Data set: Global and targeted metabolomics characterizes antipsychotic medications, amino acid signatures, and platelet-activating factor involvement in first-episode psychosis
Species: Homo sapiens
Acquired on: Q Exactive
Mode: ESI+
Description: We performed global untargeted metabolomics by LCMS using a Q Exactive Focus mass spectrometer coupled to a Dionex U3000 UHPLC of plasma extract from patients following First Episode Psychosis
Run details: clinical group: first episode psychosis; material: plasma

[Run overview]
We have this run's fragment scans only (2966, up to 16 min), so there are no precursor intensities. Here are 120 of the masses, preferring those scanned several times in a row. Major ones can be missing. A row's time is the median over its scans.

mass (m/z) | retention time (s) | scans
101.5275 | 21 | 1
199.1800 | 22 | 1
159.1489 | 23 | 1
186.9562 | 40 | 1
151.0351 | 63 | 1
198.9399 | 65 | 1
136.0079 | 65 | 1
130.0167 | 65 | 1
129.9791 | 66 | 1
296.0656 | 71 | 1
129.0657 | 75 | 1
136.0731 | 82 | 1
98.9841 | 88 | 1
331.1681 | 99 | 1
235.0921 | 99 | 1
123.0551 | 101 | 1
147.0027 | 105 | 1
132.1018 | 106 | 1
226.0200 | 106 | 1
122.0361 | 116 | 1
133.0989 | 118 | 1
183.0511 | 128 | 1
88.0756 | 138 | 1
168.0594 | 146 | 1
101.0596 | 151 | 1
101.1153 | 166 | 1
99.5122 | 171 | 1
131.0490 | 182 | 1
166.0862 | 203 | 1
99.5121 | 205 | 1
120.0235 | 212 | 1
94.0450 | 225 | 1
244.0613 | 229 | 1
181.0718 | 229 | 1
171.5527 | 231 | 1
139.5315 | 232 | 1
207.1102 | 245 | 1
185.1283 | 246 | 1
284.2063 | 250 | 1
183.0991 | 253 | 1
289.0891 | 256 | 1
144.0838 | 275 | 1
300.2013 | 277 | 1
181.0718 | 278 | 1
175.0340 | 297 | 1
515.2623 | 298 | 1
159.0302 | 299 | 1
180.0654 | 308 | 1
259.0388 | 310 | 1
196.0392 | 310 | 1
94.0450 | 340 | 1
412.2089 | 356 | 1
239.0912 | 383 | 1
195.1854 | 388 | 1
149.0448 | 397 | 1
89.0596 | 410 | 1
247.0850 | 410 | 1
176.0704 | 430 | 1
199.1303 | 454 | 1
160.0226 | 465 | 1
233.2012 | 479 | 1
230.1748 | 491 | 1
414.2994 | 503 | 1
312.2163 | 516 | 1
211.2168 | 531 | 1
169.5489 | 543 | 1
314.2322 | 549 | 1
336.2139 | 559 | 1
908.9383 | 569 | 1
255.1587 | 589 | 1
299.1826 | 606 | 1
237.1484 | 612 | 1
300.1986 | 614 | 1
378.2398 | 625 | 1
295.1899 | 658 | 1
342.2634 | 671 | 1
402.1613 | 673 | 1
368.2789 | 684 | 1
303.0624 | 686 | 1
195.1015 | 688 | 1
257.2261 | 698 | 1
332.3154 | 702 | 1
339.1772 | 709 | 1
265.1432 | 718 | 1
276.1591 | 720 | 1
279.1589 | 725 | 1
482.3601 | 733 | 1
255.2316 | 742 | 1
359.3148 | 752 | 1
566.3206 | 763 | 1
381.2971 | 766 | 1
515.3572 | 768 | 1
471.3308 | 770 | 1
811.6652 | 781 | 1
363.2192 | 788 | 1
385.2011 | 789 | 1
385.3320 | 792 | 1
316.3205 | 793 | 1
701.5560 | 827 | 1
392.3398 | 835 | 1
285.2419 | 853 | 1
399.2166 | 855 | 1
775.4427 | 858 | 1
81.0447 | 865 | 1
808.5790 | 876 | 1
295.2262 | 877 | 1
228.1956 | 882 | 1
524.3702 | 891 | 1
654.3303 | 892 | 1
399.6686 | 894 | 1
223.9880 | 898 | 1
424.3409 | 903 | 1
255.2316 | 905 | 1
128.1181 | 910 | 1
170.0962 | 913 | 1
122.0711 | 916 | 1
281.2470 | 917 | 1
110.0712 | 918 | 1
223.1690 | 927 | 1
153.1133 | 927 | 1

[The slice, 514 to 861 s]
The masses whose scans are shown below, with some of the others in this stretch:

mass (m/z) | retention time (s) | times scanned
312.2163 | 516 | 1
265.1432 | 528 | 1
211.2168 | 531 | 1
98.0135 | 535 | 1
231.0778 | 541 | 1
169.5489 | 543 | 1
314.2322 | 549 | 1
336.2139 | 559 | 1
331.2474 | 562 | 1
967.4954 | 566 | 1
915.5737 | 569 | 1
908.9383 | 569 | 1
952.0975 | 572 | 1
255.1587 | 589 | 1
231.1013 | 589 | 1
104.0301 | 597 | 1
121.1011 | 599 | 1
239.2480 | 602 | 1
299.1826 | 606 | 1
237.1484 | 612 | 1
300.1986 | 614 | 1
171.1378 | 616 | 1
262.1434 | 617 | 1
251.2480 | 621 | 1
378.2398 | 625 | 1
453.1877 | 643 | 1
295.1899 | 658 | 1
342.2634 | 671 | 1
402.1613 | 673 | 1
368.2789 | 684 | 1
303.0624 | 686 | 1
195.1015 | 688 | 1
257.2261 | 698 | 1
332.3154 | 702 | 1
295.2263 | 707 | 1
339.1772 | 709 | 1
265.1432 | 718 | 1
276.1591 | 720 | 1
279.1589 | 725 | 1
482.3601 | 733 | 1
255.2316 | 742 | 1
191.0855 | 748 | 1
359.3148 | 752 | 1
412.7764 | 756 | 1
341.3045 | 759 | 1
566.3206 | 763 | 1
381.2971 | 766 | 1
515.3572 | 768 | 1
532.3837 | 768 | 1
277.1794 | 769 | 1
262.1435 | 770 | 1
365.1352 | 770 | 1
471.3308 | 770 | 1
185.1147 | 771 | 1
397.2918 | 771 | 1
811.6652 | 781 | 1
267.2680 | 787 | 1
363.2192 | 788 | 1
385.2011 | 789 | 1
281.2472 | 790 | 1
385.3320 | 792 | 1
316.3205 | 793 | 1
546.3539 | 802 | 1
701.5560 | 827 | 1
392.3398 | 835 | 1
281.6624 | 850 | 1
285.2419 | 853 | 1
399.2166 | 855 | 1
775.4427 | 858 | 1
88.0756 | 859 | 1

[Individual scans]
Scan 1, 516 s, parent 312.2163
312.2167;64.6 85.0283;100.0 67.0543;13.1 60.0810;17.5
The ion is C17H30NO4+. Estimated probability 1.00. Likely class: Fatty Acyls.
Assigned peaks: m/z 60.0810 C3H10N+; m/z 67.0543 C5H7+; m/z 85.0283 C4H5O2+; m/z 312.2167 C17H30NO4+ (precursor)

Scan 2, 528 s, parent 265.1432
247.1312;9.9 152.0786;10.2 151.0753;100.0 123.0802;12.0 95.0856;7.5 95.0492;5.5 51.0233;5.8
[M+H]+ of C15H20O4. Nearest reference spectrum Gamma-CEHC, Cc1c(O)cc2c(c1C)OC(C)(CCC(=O)O)CC2; the fit is partial, so an isomer is as likely. Compound class: Benzopyrans.
Assigned peaks: m/z 95.0856 C7H11+; m/z 123.0802 C8H11O+; m/z 151.0753 C9H11O2+

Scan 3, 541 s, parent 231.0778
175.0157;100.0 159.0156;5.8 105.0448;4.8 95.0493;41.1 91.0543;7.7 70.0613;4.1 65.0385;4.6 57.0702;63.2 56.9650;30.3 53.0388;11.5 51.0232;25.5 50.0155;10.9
C10H16O4P+; most likely C10H15O4P as [M+H]+. No structure assigned. Estimated probability 0.97. Likely class: Organic phosphoric acids and derivatives.
Candidates for C10H15O4P [M+H]+, with the chance of each: (4-tert-butylphenyl) dihydrogen phosphate, CC(C)(C)c1ccc(OP(=O)(O)O)cc1, p=0.07; (2-tert-butylphenyl) dihydrogen phosphate, CC(C)(C)c1ccccc1OP(=O)(O)O, p=0.04; something else, p=0.89
Assigned peaks: m/z 50.0155 C4H2+•; m/z 51.0232 C4H3+; m/z 53.0388 C4H5+; m/z 57.0702 C4H9+; m/z 65.0385 C5H5+; m/z 91.0543 C7H7+; m/z 95.0493 C6H7O+; m/z 175.0157 C6H8O4P+ loss of C4H8

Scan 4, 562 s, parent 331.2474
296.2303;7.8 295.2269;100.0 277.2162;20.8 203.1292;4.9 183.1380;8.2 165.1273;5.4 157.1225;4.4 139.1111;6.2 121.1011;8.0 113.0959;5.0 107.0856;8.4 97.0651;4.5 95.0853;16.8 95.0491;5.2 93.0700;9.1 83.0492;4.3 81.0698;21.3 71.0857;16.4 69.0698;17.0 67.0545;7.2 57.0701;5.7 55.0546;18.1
C18H35O5+; most likely C18H34O5 as [M+H]+. No structure assigned. Estimated probability 0.94.
Assigned peaks: m/z 55.0546 C4H7+; m/z 57.0701 C4H9+; m/z 67.0545 C5H7+; m/z 69.0698 C5H9+; m/z 71.0857 C5H11+; m/z 81.0698 C6H9+; m/z 83.0492 C5H7O+; m/z 93.0700 C7H9+; m/z 95.0491 C6H7O+; m/z 95.0853 C7H11+; m/z 97.0651 C6H9O+; m/z 107.0856 C8H11+; m/z 113.0959 C7H13O+; m/z 121.1011 C9H13+; m/z 139.1111 C9H15O+; m/z 157.1225 C9H17O2+; m/z 165.1273 C11H17O+; m/z 183.1380 C11H19O2+; m/z 277.2162 C18H29O2+ loss of 3 H2O; m/z 295.2269 C18H31O3+ loss of 2 H2O

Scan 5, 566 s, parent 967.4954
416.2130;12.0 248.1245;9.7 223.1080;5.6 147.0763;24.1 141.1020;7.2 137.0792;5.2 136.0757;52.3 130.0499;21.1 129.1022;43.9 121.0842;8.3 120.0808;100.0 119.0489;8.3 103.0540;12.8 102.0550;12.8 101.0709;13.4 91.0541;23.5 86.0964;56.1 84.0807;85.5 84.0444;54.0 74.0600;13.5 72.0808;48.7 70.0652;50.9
By mass alone: 147.0763 C5H11N2O3+, 141.1020 C7H13N2O+, 136.0757 C8H10NO+, 130.0499 C5H8NO3+, 129.1022 C6H13N2O+, 120.0808 C8H10N+, 103.0540 C8H7+, 102.0550 C4H8NO2+, 101.0709 C4H9N2O+, 91.0541 C7H7+, 86.0964 C5H12N+, 84.0807 C5H10N+, 84.0444 C4H6NO+, 74.0600 C3H8NO+, 72.0808 C4H10N+, 70.0652 C4H8N+. Often a marker: 136.0757 (tyrosine immonium), 120.0808 (phenylalanine immonium), 91.0541 (benzyl or tropylium); isomers are possible.

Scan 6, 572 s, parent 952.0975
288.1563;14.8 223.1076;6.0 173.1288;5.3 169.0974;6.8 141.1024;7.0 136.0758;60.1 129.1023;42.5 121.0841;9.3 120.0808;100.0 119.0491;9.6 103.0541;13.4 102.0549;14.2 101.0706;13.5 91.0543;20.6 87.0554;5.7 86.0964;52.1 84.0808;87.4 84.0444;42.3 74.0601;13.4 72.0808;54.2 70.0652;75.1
By mass alone: 173.1288 C8H17N2O2+, 169.0974 C8H13N2O2+, 141.1024 C7H13N2O+, 136.0758 C8H10NO+, 129.1023 C6H13N2O+, 120.0808 C8H10N+, 103.0541 C8H7+, 102.0549 C4H8NO2+, 101.0706 C4H9N2O+, 91.0543 C7H7+, 87.0554 C3H7N2O+, 86.0964 C5H12N+, 84.0808 C5H10N+, 84.0444 C4H6NO+, 74.0601 C3H8NO+, 72.0808 C4H10N+, 70.0652 C4H8N+. Often a marker: 136.0758 (tyrosine immonium), 120.0808 (phenylalanine immonium), 91.0543 (benzyl or tropylium); isomers are possible.

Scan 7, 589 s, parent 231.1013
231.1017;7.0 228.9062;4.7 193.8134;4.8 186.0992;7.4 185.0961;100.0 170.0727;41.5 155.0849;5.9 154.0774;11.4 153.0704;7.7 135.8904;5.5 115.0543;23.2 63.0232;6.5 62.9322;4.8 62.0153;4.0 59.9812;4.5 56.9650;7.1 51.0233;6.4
C14H15O3+; most likely C14H14O3 as [M+H]+. No structure assigned. Estimated probability 0.98. Likely class: Naphthalenes.
Assigned peaks: m/z 51.0233 C4H3+; m/z 63.0232 C5H3+; m/z 115.0543 C9H7+; m/z 153.0704 C12H9+ loss of C2H6O3; m/z 154.0774 C12H10+•; m/z 155.0849 C12H11+ loss of C2H4O3; m/z 170.0727 C12H10O+•; m/z 185.0961 C13H13O+ loss of CH2O2; m/z 231.1017 C14H15O3+ (precursor)

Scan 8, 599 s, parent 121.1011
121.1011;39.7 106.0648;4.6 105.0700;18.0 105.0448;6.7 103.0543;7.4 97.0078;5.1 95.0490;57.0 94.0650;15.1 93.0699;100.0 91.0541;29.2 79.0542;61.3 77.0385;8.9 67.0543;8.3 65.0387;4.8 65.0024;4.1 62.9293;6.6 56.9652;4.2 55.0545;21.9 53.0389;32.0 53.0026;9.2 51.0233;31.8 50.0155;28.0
The ion is C9H13+. Estimated probability 0.99.
Candidates for C9H14O [M+H-H2O]+, with the chance of each: 5-prop-1-en-2-ylcyclohex-2-en-1-ol, C=C(C)C1CC=CC(O)C1, p=0.08; cyclonona-2,6-dien-1-ol, OC1C=CCCC=CCC1, p=0.05; 2,6-dimethylhept-5-en-3-yn-2-ol, CC(C)=CC#CC(C)(C)O, p=0.05; 2-methylocta-3,5,7-trien-2-ol, C=CC=CC=CC(C)(C)O, p=0.05; nona-3,5,7-trien-2-ol, CC=CC=CC=CC(C)O, p=0.05; something else, p=0.72
Assigned peaks: m/z 50.0155 C4H2+•; m/z 51.0233 C4H3+ loss of C5H10; m/z 53.0389 C4H5+ loss of C5H8; m/z 55.0545 C4H7+ loss of C5H6; m/z 65.0387 C5H5+ loss of C4H8; m/z 67.0543 C5H7+ loss of C4H6; m/z 77.0385 C6H5+ loss of C3H8; m/z 79.0542 C6H7+ loss of C3H6; m/z 91.0541 C7H7+ loss of C2H6; m/z 93.0699 C7H9+ loss of C2H4; m/z 105.0700 C8H9+ loss of CH4; m/z 121.1011 C9H13+ (precursor)

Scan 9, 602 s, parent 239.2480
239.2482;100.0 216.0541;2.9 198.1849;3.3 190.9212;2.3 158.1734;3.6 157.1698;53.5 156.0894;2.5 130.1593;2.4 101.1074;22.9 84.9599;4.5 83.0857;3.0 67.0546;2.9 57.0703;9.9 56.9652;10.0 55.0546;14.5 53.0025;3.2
The ion is C15H31N2+. Estimated probability 0.97.
Assigned peaks: m/z 55.0546 C4H7+; m/z 57.0703 C4H9+; m/z 67.0546 C5H7+; m/z 83.0857 C6H11+; m/z 101.1074 C5H13N2+; m/z 130.1593 C8H20N+; m/z 157.1698 C9H21N2+ loss of C6H10; m/z 239.2482 C15H31N2+ (precursor)

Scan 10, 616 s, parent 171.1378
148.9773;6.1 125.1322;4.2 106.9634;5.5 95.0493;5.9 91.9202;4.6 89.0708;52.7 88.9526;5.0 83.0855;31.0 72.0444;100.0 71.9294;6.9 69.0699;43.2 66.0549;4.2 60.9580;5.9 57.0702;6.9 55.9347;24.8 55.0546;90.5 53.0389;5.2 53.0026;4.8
C10H19O2+; most likely C10H18O2 as [M+H]+. No structure assigned.

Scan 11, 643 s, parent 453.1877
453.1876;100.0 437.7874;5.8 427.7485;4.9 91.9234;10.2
Best ion formula, uncertain: C24H30NaO7+. Another ion of the same compound would help confirm this.

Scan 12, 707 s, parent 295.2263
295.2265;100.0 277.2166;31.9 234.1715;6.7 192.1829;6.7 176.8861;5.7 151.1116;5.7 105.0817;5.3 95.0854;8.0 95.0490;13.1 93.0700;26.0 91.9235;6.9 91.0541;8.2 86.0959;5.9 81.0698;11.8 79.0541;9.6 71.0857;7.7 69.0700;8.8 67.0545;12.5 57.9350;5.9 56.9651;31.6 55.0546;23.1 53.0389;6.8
Precursor loses H2O to 277.2166. By mass alone: 151.1116 C10H15O+, 95.0854 C7H11+, 95.0490 C6H7O+, 93.0700 C7H9+, 91.0541 C7H7+, 86.0959 C5H12N+, 81.0698 C6H9+, 79.0541 C6H7+, 71.0857 C5H11+, 69.0700 C5H9+, 67.0545 C5H7+, 55.0546 C4H7+, 53.0389 C4H5+. Often a marker: 91.0541 (benzyl or tropylium), 86.0959 (leucine or isoleucine immonium); isomers are possible.

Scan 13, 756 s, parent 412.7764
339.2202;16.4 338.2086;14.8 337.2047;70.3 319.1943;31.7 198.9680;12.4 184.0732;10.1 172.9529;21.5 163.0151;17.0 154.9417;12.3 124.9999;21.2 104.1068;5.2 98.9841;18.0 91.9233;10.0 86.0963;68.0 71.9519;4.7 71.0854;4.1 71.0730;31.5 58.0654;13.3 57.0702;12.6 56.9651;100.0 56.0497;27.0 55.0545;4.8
By mass alone: 104.1068 C5H14NO+, 86.0963 C5H12N+, 58.0654 C3H8N+, 57.0702 C4H9+, 56.0497 C3H6N+.

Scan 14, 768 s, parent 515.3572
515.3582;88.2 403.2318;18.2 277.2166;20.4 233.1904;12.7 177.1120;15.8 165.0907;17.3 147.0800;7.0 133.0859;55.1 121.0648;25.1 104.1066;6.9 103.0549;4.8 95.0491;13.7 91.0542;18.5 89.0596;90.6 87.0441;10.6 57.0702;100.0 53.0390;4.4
Likely CC(C)(C)CC(C)(C)c1ccc(OCCOCCOCCOCCOCCOCCOCCO)cc1 (C28H50O8, [M+H]+). Estimated probability 0.71. Likely class: Benzene and substituted derivatives.
Candidates for C28H50O8 [M+H]+, with the chance of each: CC(C)(C)CC(C)(C)c1ccc(OCCOCCOCCOCCOCCOCCOCCO)cc1, p=0.71; something else, p=0.29
Assigned peaks: m/z 53.0390 C4H5+; m/z 57.0702 C4H9+ (piece *C(C)(C)C); m/z 87.0441 C4H7O2+; m/z 91.0542 C7H7+; m/z 95.0491 C6H7O+; m/z 103.0549 C8H7+; m/z 121.0648 C8H9O+; m/z 147.0800 C10H11O+; m/z 165.0907 C10H13O2+; m/z 233.1904 C16H25O+ (piece *CCOc1ccc(C(C)(C)CC(C)(C)C)cc1); m/z 277.2166 C18H29O2+ (piece *CCOCCOc1ccc(C(C)(C)CC(C)(C)C)cc1); m/z 403.2318 C20H35O8+ (piece *c1ccc(OCCOCCOCCOCCOCCOCCOCCO)cc1); m/z 515.3582 C28H51O8+ (precursor)

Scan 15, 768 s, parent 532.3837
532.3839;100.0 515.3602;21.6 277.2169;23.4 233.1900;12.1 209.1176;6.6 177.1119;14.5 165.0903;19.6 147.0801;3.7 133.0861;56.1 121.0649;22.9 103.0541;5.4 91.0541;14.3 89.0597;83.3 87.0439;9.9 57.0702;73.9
Appears at about the same time as scan 14, and together they fit one molecule, C28H50O8, as [M+H]+ there and [M+NH4]+ here. Likely CC(C)(C)CC(C)(C)c1ccc(OCCOCCOCCOCCOCCOCCOCCO)cc1 (C28H50O8, [M+NH4]+). Estimated probability 0.77. Likely class: Benzene and substituted derivatives.
Candidates for C28H50O8 [M+NH4]+, with the chance of each: CC(C)(C)CC(C)(C)c1ccc(OCCOCCOCCOCCOCCOCCOCCO)cc1, p=0.77; something else, p=0.23
Assigned peaks: m/z 57.0702 C4H9+ (piece *C(C)(C)C); m/z 87.0439 C4H7O2+; m/z 91.0541 C7H7+; m/z 103.0541 C8H7+; m/z 121.0649 C8H9O+; m/z 147.0801 C10H11O+; m/z 165.0903 C10H13O2+; m/z 209.1176 C12H17O3+; m/z 233.1900 C16H25O+ (piece *CCOc1ccc(C(C)(C)CC(C)(C)C)cc1); m/z 277.2169 C18H29O2+ (piece *CCOCCOc1ccc(C(C)(C)CC(C)(C)C)cc1); m/z 532.3839 C28H54NO8+ (precursor)

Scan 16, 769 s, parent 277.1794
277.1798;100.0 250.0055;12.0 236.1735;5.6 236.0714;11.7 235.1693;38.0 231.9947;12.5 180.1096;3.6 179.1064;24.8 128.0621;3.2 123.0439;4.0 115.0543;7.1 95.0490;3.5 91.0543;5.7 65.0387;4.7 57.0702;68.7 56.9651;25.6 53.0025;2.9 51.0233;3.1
C17H25O3+; most likely C17H24O3 as [M+H]+. No structure assigned. Estimated probability 0.84.
Candidates for C17H24O3 [M+H]+, with the chance of each: (2,6-ditert-butyl-4-formylphenyl) acetate, CC(=O)Oc1c(C(C)(C)C)cc(C=O)cc1C(C)(C)C, p=0.22; 1-(3,5-ditert-butyl-4-hydroxyphenyl)propane-1,2-dione, CC(=O)C(=O)c1cc(C(C)(C)C)c(O)c(C(C)(C)C)c1, p=0.07; 6,8-ditert-butyl-2-hydroxy-2,3-dihydrochromen-4-one, CC(C)(C)c1cc2c(c(C(C)(C)C)c1)OC(O)CC2=O, p=0.03; (2,4-ditert-butyl-6-formylphenyl) acetate, CC(=O)Oc1c(C=O)cc(C(C)(C)C)cc1C(C)(C)C, p=0.03; something else, p=0.65
Assigned peaks: m/z 51.0233 C4H3+; m/z 53.0025 C3HO+; m/z 57.0702 C4H9+; m/z 65.0387 C5H5+; m/z 91.0543 C7H7+; m/z 95.0490 C6H7O+; m/z 115.0543 C9H7+; m/z 123.0439 C7H7O2+; m/z 179.1064 C11H15O2+ loss of C6H10O; m/z 235.1693 C15H23O2+ loss of C2H2O; m/z 277.1798 C17H25O3+ (precursor)

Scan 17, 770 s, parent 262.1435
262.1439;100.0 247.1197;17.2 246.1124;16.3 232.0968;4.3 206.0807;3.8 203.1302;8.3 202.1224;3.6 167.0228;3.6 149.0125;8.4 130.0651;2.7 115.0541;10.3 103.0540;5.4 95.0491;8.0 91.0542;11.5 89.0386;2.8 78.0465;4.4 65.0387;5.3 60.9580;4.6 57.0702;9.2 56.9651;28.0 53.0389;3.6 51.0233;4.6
C15H20NO3+; most likely C15H19NO3 as [M+H]+. No structure assigned. Estimated probability 0.71.
Assigned peaks: m/z 51.0233 C4H3+; m/z 53.0389 C4H5+; m/z 57.0702 C4H9+; m/z 65.0387 C5H5+; m/z 78.0465 C6H6+•; m/z 89.0386 C7H5+; m/z 91.0542 C7H7+; m/z 95.0491 C6H7O+; m/z 103.0540 C8H7+; m/z 115.0541 C9H7+; m/z 130.0651 C9H8N+; m/z 202.1224 C13H16NO+ loss of C2H4O2; m/z 203.1302 C13H17NO+•; m/z 206.0807 C11H12NO3+ loss of C4H8; m/z 232.0968 C13H14NO3+ loss of C2H6; m/z 246.1124 C14H16NO3+ loss of CH4; m/z 247.1197 C14H17NO3+•; m/z 262.1439 C15H20NO3+ (precursor)

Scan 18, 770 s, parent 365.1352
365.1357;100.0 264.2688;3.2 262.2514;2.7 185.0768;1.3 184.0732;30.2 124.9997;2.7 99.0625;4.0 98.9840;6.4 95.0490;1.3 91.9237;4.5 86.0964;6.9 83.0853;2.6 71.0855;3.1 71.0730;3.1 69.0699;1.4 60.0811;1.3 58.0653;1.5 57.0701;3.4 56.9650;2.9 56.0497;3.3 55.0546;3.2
By mass alone: 86.0964 C5H12N+, 83.0853 C6H11+, 71.0855 C5H11+, 58.0653 C3H8N+, 57.0701 C4H9+, 56.0497 C3H6N+, 55.0546 C4H7+.

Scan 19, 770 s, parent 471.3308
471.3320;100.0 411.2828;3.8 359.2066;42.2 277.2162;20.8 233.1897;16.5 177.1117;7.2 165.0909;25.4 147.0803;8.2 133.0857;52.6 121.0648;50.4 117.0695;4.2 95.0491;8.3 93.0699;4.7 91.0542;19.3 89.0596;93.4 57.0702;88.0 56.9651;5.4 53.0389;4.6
Likely CC(C)(C)CC(C)(C)c1ccc(OCCOCCOCCOCCOCCOCCO)cc1 (C26H46O7, [M+H]+). Estimated probability 0.76. Likely class: Benzene and substituted derivatives.
Candidates for C26H46O7 [M+H]+, with the chance of each: CC(C)(C)CC(C)(C)c1ccc(OCCOCCOCCOCCOCCOCCO)cc1, p=0.76; something else, p=0.24
Assigned peaks: m/z 53.0389 C4H5+; m/z 57.0702 C4H9+ (piece *C(C)(C)C); m/z 91.0542 C7H7+; m/z 93.0699 C7H9+; m/z 95.0491 C6H7O+; m/z 117.0695 C9H9+; m/z 121.0648 C8H9O+; m/z 147.0803 C10H11O+; m/z 165.0909 C10H13O2+; m/z 233.1897 C16H25O+ (piece *CCOc1ccc(C(C)(C)CC(C)(C)C)cc1); m/z 277.2162 C18H29O2+ (piece *CCOCCOc1ccc(C(C)(C)CC(C)(C)C)cc1); m/z 359.2066 C18H31O7+ (piece *c1ccc(OCCOCCOCCOCCOCCOCCO)cc1); m/z 471.3320 C26H47O7+ (precursor)

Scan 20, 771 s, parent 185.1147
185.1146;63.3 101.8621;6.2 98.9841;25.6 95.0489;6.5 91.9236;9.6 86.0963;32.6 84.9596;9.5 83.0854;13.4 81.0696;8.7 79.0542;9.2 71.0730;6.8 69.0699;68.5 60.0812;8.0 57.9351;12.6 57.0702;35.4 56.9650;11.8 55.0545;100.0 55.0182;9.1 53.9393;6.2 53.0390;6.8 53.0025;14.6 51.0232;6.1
By mass alone: 60.0812 C3H10N+, 57.0702 C4H9+.

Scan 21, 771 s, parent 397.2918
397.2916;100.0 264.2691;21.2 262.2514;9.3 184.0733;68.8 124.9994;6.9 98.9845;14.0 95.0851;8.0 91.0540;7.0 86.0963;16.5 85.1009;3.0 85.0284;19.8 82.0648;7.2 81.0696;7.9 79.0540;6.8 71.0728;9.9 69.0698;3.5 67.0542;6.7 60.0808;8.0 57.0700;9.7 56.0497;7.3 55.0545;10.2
By mass alone: 95.0851 C7H11+, 91.0540 C7H7+, 86.0963 C5H12N+, 85.0284 C4H5O2+, 82.0648 C5H8N+, 81.0696 C6H9+, 79.0540 C6H7+, 69.0698 C5H9+, 67.0542 C5H7+, 60.0808 C3H10N+, 57.0700 C4H9+, 56.0497 C3H6N+, 55.0545 C4H7+. Often a marker: 85.0284 (the acylcarnitine marker); isomers are possible.

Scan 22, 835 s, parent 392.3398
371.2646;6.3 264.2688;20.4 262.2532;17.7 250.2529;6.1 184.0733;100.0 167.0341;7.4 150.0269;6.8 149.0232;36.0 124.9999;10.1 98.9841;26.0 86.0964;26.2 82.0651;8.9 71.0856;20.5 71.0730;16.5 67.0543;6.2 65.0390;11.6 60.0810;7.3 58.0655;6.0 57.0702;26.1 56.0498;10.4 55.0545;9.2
By mass alone: 86.0964 C5H12N+, 82.0651 C5H8N+, 71.0856 C5H11+, 67.0543 C5H7+, 65.0390 C5H5+, 60.0810 C3H10N+, 58.0655 C3H8N+, 57.0702 C4H9+, 56.0498 C3H6N+, 55.0545 C4H7+.

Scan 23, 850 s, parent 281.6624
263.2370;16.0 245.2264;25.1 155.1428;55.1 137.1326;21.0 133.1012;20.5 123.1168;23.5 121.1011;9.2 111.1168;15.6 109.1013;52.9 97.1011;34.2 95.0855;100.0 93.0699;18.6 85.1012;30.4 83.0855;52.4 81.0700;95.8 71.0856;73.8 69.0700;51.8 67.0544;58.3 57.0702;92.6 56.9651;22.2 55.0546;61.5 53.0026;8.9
By mass alone: 81.0700 C6H9+, 71.0856 C5H11+, 69.0700 C5H9+, 67.0544 C5H7+, 57.0702 C4H9+, 55.0546 C4H7+.

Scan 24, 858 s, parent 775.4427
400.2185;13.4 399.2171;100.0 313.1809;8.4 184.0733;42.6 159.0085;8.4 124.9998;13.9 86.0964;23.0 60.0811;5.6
By mass alone: 86.0964 C5H12N+, 60.0811 C3H10N+.

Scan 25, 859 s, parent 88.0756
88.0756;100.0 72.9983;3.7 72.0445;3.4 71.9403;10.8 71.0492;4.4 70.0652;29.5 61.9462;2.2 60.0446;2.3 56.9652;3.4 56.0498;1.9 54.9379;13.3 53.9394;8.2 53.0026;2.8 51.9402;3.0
C4H10NO+; most likely C4H9NO as [M+H]+. No structure assigned.

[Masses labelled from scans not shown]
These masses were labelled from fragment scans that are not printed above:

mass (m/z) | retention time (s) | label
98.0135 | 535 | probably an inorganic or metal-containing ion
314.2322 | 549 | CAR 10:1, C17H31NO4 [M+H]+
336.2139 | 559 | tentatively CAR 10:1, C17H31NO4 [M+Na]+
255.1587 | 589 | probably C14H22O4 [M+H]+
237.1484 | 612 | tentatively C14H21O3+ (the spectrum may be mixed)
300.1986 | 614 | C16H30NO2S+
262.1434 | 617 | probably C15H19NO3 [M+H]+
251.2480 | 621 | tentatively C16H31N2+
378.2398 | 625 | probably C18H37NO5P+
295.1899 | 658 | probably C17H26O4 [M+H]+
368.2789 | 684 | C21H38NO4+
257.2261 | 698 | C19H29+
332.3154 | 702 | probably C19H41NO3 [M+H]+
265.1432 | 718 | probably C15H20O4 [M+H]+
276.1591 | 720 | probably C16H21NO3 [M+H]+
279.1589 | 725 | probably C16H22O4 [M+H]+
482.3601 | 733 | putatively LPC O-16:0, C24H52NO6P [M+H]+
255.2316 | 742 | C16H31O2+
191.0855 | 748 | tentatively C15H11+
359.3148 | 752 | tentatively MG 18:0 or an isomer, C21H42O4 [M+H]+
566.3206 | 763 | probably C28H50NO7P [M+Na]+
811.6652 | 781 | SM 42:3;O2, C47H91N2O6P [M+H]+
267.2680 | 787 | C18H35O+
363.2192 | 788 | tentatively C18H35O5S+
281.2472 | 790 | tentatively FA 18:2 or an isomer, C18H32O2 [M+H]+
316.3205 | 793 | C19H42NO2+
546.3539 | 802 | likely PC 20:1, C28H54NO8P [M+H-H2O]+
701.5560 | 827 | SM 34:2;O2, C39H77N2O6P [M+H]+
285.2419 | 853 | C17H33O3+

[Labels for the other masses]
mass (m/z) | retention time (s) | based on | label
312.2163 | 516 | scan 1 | C17H30NO4+
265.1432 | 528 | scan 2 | tentatively Gamma-CEHC or an isomer, C15H20O4 [M+H]+
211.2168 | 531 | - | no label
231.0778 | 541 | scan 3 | probably C10H15O4P [M+H]+
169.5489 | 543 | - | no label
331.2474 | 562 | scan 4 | probably C18H34O5 [M+H]+
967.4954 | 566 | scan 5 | no label
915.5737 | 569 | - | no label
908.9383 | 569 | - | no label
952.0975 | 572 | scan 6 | no label
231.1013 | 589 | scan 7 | probably C14H14O3 [M+H]+
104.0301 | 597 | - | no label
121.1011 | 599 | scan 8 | C9H13+
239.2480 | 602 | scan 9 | C15H31N2+
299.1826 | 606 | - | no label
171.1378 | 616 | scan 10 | probably C10H18O2 [M+H]+
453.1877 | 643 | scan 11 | tentatively C24H30NaO7+
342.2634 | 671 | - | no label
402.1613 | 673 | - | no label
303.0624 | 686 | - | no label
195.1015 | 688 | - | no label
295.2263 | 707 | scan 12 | no label
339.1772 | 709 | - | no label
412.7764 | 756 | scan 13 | no label
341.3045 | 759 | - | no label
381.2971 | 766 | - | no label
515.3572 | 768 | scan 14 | likely CC(C)(C)CC(C)(C)c1ccc(OCCOCCOCCOCCOCCOCCOCCO)cc1, C28H50O8 [M+H]+, usually a lab contaminant
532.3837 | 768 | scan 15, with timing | probably [M+NH4]+ of the molecule that gives 515.3572 (C28H50O8), usually a lab contaminant
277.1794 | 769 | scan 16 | probably C17H24O3 [M+H]+
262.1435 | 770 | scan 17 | probably C15H19NO3 [M+H]+
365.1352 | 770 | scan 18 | no label
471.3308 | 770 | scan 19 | likely CC(C)(C)CC(C)(C)c1ccc(OCCOCCOCCOCCOCCOCCO)cc1, C26H46O7 [M+H]+, usually a lab contaminant
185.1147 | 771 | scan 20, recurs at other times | no label (perhaps background, or a peak's tail)
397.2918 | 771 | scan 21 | no label
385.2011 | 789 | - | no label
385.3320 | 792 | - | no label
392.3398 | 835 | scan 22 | no label
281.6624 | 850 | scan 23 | no label
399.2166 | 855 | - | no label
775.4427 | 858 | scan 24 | no label
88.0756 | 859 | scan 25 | probably C4H9NO [M+H]+

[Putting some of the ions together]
- At 768 s, 2 masses probably come from one molecule, likely CC(C)(C)CC(C)(C)c1ccc(OCCOCCOCCOCCOCCOCCOCCO)cc1 (C28H50O8), usually a lab contaminant: 515.3572 [M+H]+ and 532.3837 [M+NH4]+.